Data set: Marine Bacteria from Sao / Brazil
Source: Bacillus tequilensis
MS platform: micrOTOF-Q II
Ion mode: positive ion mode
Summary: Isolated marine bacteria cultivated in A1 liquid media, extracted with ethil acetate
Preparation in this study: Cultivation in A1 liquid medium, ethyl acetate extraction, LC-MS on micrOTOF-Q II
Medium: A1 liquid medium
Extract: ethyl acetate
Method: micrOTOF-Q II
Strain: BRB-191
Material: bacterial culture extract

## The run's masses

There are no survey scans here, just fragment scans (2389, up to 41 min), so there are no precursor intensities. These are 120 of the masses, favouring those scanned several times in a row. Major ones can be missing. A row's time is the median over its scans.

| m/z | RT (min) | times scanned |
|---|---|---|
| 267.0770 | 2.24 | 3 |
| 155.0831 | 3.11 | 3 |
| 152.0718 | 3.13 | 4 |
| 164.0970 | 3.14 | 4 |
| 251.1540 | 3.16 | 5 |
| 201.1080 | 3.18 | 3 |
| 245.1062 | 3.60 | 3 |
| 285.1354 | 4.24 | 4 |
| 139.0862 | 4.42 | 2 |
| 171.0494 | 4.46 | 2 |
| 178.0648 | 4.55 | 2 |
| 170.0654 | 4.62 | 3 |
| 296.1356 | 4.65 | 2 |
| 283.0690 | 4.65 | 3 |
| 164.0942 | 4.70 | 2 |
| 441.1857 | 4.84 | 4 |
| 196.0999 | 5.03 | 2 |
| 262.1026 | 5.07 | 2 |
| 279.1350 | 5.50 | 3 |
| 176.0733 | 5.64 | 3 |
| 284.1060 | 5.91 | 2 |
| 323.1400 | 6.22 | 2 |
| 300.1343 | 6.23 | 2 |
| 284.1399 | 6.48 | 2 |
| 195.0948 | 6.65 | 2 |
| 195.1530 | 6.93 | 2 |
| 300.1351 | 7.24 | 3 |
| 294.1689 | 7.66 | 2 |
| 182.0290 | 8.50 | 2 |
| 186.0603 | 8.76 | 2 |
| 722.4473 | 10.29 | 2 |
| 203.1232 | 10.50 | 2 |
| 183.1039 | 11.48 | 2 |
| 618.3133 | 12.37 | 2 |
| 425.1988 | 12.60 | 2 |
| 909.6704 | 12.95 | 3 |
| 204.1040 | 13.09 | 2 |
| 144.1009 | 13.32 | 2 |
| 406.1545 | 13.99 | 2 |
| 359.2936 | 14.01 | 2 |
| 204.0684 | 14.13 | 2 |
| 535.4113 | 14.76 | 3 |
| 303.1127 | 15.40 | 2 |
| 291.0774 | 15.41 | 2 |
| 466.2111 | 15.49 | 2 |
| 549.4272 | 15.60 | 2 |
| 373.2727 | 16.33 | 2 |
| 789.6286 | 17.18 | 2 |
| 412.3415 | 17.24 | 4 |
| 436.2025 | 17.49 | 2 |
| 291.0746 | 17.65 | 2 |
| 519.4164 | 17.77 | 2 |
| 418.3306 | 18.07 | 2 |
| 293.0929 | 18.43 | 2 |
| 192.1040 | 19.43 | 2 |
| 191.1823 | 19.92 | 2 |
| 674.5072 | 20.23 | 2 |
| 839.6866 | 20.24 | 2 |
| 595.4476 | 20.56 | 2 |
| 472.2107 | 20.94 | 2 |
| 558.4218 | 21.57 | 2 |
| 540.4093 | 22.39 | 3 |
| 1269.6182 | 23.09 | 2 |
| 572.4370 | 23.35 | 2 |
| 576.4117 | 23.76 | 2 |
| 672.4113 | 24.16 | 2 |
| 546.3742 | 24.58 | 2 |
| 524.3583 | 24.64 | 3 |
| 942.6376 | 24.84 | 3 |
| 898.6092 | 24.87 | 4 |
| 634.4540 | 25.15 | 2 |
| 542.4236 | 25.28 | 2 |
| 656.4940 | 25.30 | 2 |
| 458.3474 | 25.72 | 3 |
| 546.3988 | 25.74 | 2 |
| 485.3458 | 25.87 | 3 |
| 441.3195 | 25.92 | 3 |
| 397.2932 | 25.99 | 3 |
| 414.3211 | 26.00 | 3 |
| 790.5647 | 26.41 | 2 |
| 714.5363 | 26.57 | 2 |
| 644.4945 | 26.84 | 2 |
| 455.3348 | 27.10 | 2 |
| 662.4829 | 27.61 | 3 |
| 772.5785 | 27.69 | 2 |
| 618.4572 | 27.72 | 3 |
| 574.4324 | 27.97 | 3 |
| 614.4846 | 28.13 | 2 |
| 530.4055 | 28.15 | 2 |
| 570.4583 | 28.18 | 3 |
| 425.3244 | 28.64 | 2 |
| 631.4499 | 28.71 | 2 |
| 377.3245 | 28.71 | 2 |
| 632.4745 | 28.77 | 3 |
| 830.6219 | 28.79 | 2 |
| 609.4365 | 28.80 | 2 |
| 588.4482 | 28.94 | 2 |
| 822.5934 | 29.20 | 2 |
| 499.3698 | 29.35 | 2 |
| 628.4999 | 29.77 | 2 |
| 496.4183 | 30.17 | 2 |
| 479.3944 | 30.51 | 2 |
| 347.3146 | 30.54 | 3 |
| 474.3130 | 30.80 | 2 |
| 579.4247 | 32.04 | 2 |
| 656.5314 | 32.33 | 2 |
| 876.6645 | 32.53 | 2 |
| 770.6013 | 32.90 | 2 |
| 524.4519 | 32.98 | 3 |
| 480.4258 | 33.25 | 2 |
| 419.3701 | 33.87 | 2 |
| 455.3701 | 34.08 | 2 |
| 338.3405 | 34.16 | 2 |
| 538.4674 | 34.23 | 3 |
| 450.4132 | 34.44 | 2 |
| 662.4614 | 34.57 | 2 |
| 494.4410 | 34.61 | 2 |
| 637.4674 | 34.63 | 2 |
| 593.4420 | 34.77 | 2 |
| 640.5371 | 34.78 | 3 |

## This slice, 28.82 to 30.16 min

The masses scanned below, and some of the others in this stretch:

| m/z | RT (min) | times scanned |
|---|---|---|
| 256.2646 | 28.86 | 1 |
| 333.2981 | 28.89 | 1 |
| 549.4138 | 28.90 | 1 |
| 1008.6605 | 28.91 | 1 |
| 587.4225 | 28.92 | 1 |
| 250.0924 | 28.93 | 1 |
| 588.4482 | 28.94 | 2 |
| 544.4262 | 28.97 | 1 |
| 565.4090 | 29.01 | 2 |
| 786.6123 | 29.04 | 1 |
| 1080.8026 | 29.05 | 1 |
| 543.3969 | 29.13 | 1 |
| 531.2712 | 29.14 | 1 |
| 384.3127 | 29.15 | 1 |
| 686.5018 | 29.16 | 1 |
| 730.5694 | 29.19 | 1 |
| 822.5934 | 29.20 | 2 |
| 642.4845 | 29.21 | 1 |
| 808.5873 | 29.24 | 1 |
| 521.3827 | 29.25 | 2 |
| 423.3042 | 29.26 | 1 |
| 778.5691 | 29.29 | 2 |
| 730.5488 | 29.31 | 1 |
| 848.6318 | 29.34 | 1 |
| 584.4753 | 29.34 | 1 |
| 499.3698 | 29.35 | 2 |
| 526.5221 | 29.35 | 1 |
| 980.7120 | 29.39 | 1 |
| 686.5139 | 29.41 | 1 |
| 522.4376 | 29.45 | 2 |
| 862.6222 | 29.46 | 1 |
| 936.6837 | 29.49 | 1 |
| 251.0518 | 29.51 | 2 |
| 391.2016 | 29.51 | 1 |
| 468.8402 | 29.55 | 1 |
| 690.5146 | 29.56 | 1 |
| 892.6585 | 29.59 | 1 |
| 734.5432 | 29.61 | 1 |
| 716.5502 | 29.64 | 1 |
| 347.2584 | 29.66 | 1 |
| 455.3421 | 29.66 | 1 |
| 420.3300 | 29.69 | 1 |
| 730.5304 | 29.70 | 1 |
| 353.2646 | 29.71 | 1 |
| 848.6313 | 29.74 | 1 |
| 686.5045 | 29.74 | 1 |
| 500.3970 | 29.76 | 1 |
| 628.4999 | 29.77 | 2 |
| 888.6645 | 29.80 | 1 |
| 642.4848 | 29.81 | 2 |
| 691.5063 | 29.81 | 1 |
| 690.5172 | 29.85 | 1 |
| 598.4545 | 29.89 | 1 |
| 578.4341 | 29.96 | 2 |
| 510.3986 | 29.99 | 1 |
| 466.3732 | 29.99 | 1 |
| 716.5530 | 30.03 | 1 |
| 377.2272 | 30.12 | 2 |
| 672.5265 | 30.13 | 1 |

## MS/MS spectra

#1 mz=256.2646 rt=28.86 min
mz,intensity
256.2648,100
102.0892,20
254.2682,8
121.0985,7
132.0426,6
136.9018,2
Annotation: Ion formula probably C16H34NO+.

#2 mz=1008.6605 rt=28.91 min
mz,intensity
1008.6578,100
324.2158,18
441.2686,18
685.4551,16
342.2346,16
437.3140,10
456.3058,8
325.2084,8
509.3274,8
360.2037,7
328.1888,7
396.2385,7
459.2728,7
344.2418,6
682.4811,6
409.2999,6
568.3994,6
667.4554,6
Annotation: Ion formula probably C51H90N7O13+. (p = 0.60)

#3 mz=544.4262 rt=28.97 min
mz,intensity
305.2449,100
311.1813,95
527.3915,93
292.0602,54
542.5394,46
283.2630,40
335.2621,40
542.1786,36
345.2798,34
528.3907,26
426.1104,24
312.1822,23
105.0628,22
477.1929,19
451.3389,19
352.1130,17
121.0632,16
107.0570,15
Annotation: Ion formula probably C30H58NO7+. This scan alone may not settle the call. Some main peaks are unassigned, so the spectrum may be mixed.

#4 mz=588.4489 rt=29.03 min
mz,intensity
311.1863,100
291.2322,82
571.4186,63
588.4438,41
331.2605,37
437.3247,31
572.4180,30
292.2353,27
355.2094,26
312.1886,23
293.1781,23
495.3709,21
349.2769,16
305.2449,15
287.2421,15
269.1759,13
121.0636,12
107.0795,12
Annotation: Ion formula probably C32H62NO8+. (p = 0.79).
Fragment ions:
121.0636 C8H9O+
291.2322 C19H31O2+
305.2449 C20H33O2+
495.3709 C29H51O6+
571.4186 C32H59O8+
572.4180 C31H58NO8+
588.4438 C32H62NO8+ (precursor)

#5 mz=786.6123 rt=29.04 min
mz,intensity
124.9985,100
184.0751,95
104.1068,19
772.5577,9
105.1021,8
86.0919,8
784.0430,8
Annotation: Ion formula probably C43H85N3O7P+. (p = 0.57).
Fragment ions:
104.1068 C5H14NO+
105.1021 C4H13N2O+
184.0751 C12H10NO+

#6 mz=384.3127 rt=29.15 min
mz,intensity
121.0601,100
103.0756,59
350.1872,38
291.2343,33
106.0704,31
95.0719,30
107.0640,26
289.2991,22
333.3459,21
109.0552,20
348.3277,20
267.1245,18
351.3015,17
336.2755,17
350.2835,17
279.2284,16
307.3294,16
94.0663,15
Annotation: By mass alone: 94.0663 C6H8N+.

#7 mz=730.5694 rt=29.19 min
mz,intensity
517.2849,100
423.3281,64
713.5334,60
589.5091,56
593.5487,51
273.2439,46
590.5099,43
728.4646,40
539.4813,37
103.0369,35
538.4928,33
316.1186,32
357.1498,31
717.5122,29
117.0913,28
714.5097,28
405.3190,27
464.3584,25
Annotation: By mass alone: 103.0369 C4H7O3+.

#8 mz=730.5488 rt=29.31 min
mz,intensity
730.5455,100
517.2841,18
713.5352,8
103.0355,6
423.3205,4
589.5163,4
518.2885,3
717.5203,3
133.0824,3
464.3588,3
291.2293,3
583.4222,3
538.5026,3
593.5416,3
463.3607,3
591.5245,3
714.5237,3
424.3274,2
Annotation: Ion formula probably C40H76NO10+. The call may need more than this one scan. (p = 0.54).
Chance of each structure for C40H75NO10 [M+H]+:
CCCCCCC=CCCCCCCCCCC(O)C(COC1OC(C(=O)O)C(O)C(O)C1O)NC(=O)C(O)CCCCCCCCCCCC, p=0.13
something else, p=0.87
Fragment ions:
291.2293 C19H31O2+
424.3274 C21H46NO7+
463.3607 C25H51O7+
464.3588 C24H50NO7+
583.4222 C33H59O8+
589.5163 C38H69O4+
593.5416 C38H73O4+
730.5455 C40H76NO10+ (precursor)

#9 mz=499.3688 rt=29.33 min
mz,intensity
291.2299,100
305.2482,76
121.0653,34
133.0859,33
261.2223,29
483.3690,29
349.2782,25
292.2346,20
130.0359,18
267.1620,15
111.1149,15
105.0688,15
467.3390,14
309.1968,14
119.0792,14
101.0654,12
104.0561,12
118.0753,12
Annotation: Mass differences fit CH4O to 467.3390. By mass alone: 119.0792 C4H11N2O2+, 111.1149 C8H15+.

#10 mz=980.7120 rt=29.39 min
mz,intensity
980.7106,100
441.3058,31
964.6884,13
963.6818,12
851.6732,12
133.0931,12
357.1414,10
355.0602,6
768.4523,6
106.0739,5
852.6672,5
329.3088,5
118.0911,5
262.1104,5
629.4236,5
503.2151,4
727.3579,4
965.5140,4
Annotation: Mass differences fit NH3 to 963.6818.

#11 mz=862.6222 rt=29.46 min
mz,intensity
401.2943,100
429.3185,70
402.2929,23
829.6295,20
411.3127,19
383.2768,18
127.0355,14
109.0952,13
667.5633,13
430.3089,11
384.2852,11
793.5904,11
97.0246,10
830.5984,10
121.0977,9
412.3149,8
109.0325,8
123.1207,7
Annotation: Ion formula probably C46H88NO13+. (p = 0.58).
Fragment ions:
383.2768 C22H39O5+
429.3185 C24H45O6+
430.3089 C30H40NO+
667.5633 C44H75O4+
830.5984 C45H84NO12+

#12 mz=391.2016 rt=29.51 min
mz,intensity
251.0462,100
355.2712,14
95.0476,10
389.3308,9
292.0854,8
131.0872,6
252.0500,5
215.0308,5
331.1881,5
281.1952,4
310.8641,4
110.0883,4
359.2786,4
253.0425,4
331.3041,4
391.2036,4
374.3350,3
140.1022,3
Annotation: [M+H]+ of C22H31O4P; probably Isodecyl diphenyl phosphate, CC(C)CCCCCCCOP(=O)(Oc1ccccc1)Oc1ccccc1 or a near isomer. (p = 0.75). Class: Organic phosphoric acids and derivatives.
Chance of each structure for C22H31O4P [M+H]+:
Isodecyl diphenyl phosphate, CC(C)CCCCCCCOP(=O)(Oc1ccccc1)Oc1ccccc1, p=0.43
3,7-dimethyloctyl diphenyl phosphate, CC(C)CCCC(C)CCOP(=O)(Oc1ccccc1)Oc1ccccc1, p=0.09
decyl diphenyl phosphate, CCCCCCCCCCOP(=O)(Oc1ccccc1)Oc1ccccc1, p=0.05
something else, p=0.43
Fragment ions:
95.0476 C6H7O+
251.0462 C12H12O4P+
391.2036 C22H32O4P+ (precursor)

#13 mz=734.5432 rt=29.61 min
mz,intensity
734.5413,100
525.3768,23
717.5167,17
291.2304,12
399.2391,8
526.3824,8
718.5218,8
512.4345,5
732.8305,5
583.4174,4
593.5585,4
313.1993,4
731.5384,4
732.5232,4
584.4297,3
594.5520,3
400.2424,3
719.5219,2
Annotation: Mass differences fit NH3 to 717.5167. Formula candidates: C45H72N3O5+ 0.12.

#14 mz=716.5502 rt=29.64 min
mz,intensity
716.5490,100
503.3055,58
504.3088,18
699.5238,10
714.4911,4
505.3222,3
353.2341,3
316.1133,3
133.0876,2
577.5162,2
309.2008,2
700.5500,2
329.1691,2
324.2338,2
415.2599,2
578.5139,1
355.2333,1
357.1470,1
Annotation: Mass differences fit NH3 to 699.5238. Formula candidates: C42H74N3O6+ 0.15.

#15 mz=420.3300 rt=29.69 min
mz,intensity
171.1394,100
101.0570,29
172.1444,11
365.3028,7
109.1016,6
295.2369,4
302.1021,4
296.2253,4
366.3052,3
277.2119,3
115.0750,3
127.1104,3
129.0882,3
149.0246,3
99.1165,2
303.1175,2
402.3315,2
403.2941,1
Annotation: Ion formula probably C22H46NO6+.

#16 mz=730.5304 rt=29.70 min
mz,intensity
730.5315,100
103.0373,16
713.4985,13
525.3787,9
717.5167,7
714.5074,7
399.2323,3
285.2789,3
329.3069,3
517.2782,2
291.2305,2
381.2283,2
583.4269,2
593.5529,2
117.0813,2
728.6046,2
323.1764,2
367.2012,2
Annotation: Mass differences fit NH3 to 713.4985. By mass alone: 103.0373 C4H7O3+. Formula candidates: C40H76NO8S+ 0.15; C43H72NO8+ 0.08.

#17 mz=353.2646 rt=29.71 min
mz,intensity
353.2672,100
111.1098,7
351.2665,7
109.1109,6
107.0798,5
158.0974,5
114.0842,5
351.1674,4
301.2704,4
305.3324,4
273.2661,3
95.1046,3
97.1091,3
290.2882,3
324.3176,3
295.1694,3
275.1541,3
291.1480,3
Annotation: By mass alone: 107.0798 C3H11N2O2+.

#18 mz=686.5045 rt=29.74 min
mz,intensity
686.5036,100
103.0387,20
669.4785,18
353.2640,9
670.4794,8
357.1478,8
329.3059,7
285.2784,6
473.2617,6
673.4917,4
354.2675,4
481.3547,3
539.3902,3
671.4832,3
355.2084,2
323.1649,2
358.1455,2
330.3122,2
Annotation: Mass differences fit NH3 to 669.4785. Formula candidates: C40H68N3O6+ 0.13.

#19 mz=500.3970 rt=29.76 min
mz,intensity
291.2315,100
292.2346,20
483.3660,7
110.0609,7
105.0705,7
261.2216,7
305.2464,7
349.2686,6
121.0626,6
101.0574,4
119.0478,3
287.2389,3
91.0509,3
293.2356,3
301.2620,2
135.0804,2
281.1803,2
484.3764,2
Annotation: Ion formula probably C28H54NO6+. Some main peaks are unassigned, so the spectrum may be mixed.

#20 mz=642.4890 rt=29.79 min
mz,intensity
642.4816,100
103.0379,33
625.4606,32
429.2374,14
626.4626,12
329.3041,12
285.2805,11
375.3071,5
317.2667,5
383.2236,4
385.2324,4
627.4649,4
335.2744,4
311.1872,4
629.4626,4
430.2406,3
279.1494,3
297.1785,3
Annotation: Mass differences fit NH3 to 625.4606. By mass alone: 103.0379 C4H7O3+. Formula candidates: C38H64N3O5+ 0.11.

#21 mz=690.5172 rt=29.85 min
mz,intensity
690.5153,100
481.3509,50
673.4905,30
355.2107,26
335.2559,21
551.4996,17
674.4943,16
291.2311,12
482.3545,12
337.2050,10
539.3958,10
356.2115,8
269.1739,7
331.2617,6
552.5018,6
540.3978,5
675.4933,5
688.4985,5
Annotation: Ion formula probably C37H72NO10+. (p = 0.51).
Fragment ions:
269.1739 C15H25O4+
291.2311 C19H31O2+
331.2617 C22H35O2+
335.2559 C21H35O3+
355.2107 C19H31O6+
551.4996 C35H67O4+
673.4905 C37H69O10+
690.5153 C37H72NO10+ (precursor)

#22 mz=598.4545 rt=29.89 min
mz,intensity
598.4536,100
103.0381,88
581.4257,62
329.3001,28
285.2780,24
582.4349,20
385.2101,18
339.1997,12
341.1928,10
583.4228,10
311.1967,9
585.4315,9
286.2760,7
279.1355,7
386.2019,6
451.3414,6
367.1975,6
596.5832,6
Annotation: Mass differences fit NH3 to 581.4257. By mass alone: 103.0381 C4H7O3+.

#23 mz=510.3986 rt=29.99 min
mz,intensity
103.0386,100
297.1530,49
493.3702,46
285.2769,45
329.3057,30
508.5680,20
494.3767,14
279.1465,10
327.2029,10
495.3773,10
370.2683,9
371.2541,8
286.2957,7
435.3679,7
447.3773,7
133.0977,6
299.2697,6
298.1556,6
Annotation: Mass differences fit NH3 to 493.3702.

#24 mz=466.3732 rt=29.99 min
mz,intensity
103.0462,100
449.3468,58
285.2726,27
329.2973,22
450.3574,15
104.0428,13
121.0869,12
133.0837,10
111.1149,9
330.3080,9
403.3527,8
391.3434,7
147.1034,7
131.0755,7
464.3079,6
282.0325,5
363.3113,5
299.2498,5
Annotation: Mass differences fit NH3 to 449.3468. By mass alone: 111.1149 C8H15+.

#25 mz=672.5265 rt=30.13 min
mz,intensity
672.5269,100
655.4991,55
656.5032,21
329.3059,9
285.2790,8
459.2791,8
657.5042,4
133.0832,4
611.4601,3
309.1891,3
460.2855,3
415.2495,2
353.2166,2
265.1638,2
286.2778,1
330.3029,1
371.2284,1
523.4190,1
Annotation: Tentatively CCCCCCCCCCCCCCOCCOCCOCCOCCOCCOCCOCCOCCOCCOCCO or a related isomer (C34H70O11, [M+NH4]+). (p = 0.54). Class: Organooxygen compounds.
Fragment ions:
285.2790 C18H37O2+
309.1891 C14H29O7+
415.2495 C18H39O10+
459.2791 C20H43O11+
655.4991 C34H71O11+
672.5269 C34H74NO11+ (precursor)

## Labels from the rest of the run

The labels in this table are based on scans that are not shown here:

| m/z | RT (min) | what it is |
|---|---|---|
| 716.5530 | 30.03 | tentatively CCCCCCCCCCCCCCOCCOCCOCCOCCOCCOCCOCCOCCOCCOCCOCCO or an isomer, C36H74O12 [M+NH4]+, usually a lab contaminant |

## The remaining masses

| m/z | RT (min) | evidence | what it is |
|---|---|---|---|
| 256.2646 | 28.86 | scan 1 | tentatively C16H34NO+ |
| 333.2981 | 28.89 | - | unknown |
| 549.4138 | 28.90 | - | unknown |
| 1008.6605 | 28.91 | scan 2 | tentatively C51H90N7O13+ |
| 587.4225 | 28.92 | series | probably a PEG-type polymer or detergent, one of a series with steps of C2H4O |
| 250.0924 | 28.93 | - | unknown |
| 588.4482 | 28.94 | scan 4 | tentatively C32H62NO8+, in a PEG-type series, so probably a contaminant |
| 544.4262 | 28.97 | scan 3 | tentatively C30H58NO7+ (the spectrum may be mixed), in a PEG-type series, so probably a contaminant |
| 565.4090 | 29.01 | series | probably a PEG-type polymer or detergent, one of a series with steps of C2H4O |
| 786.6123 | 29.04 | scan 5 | tentatively C43H85N3O7P+ |
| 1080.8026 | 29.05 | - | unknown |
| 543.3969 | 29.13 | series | probably a PEG-type polymer or detergent, one of a series with steps of C2H4O |
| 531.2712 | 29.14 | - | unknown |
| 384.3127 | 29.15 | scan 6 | unknown |
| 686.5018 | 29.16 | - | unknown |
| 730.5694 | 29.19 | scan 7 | unknown |
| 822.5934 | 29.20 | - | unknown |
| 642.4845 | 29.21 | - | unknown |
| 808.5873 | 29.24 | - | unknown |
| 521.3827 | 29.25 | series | probably a PEG-type polymer or detergent, one of a series with steps of C2H4O |
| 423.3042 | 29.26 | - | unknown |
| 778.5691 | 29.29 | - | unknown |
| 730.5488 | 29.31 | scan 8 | tentatively C40H76NO10+ |
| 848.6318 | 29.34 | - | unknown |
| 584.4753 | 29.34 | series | probably a PEG-type polymer or detergent, one of a series with steps of C2H4O |
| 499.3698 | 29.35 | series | probably a PEG-type polymer or detergent, one of a series with steps of C2H4O |
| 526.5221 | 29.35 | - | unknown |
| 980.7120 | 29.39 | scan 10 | unknown |
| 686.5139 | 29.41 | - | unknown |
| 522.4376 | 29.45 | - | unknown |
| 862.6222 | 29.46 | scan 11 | tentatively C46H88NO13+ |
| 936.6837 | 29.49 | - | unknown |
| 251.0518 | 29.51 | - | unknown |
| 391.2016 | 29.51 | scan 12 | likely Isodecyl diphenyl phosphate or an isomer, C22H31O4P [M+H]+, usually a lab contaminant |
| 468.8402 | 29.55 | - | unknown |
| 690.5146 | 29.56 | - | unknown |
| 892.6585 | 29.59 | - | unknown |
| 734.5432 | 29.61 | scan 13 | unknown |
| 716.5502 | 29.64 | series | probably a PEG-type polymer or detergent, one of a series with steps of C2H4O |
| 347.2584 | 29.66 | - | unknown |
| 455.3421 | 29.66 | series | probably a PEG-type polymer or detergent, one of a series with steps of C2H4O |
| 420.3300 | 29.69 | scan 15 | tentatively C22H46NO6+ |
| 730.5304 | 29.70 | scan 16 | unknown |
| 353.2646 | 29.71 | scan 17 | unknown |
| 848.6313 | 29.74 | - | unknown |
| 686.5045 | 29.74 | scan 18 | unknown |
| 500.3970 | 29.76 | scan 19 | tentatively C28H54NO6+ (the spectrum may be mixed) |
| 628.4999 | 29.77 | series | probably a PEG-type polymer or detergent, one of a series with steps of C2H4O |
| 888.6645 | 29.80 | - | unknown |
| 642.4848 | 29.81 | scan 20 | unknown |
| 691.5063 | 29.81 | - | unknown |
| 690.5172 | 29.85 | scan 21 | tentatively C37H72NO10+ |
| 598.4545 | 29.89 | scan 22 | unknown |
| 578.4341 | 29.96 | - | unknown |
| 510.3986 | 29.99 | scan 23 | unknown |
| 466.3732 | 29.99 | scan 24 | unknown |
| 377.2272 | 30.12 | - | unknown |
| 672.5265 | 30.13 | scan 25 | tentatively CCCCCCCCCCCCCCOCCOCCOCCOCCOCCOCCOCCOCCOCCOCCO or an isomer, C34H70O11 [M+NH4]+, usually a lab contaminant |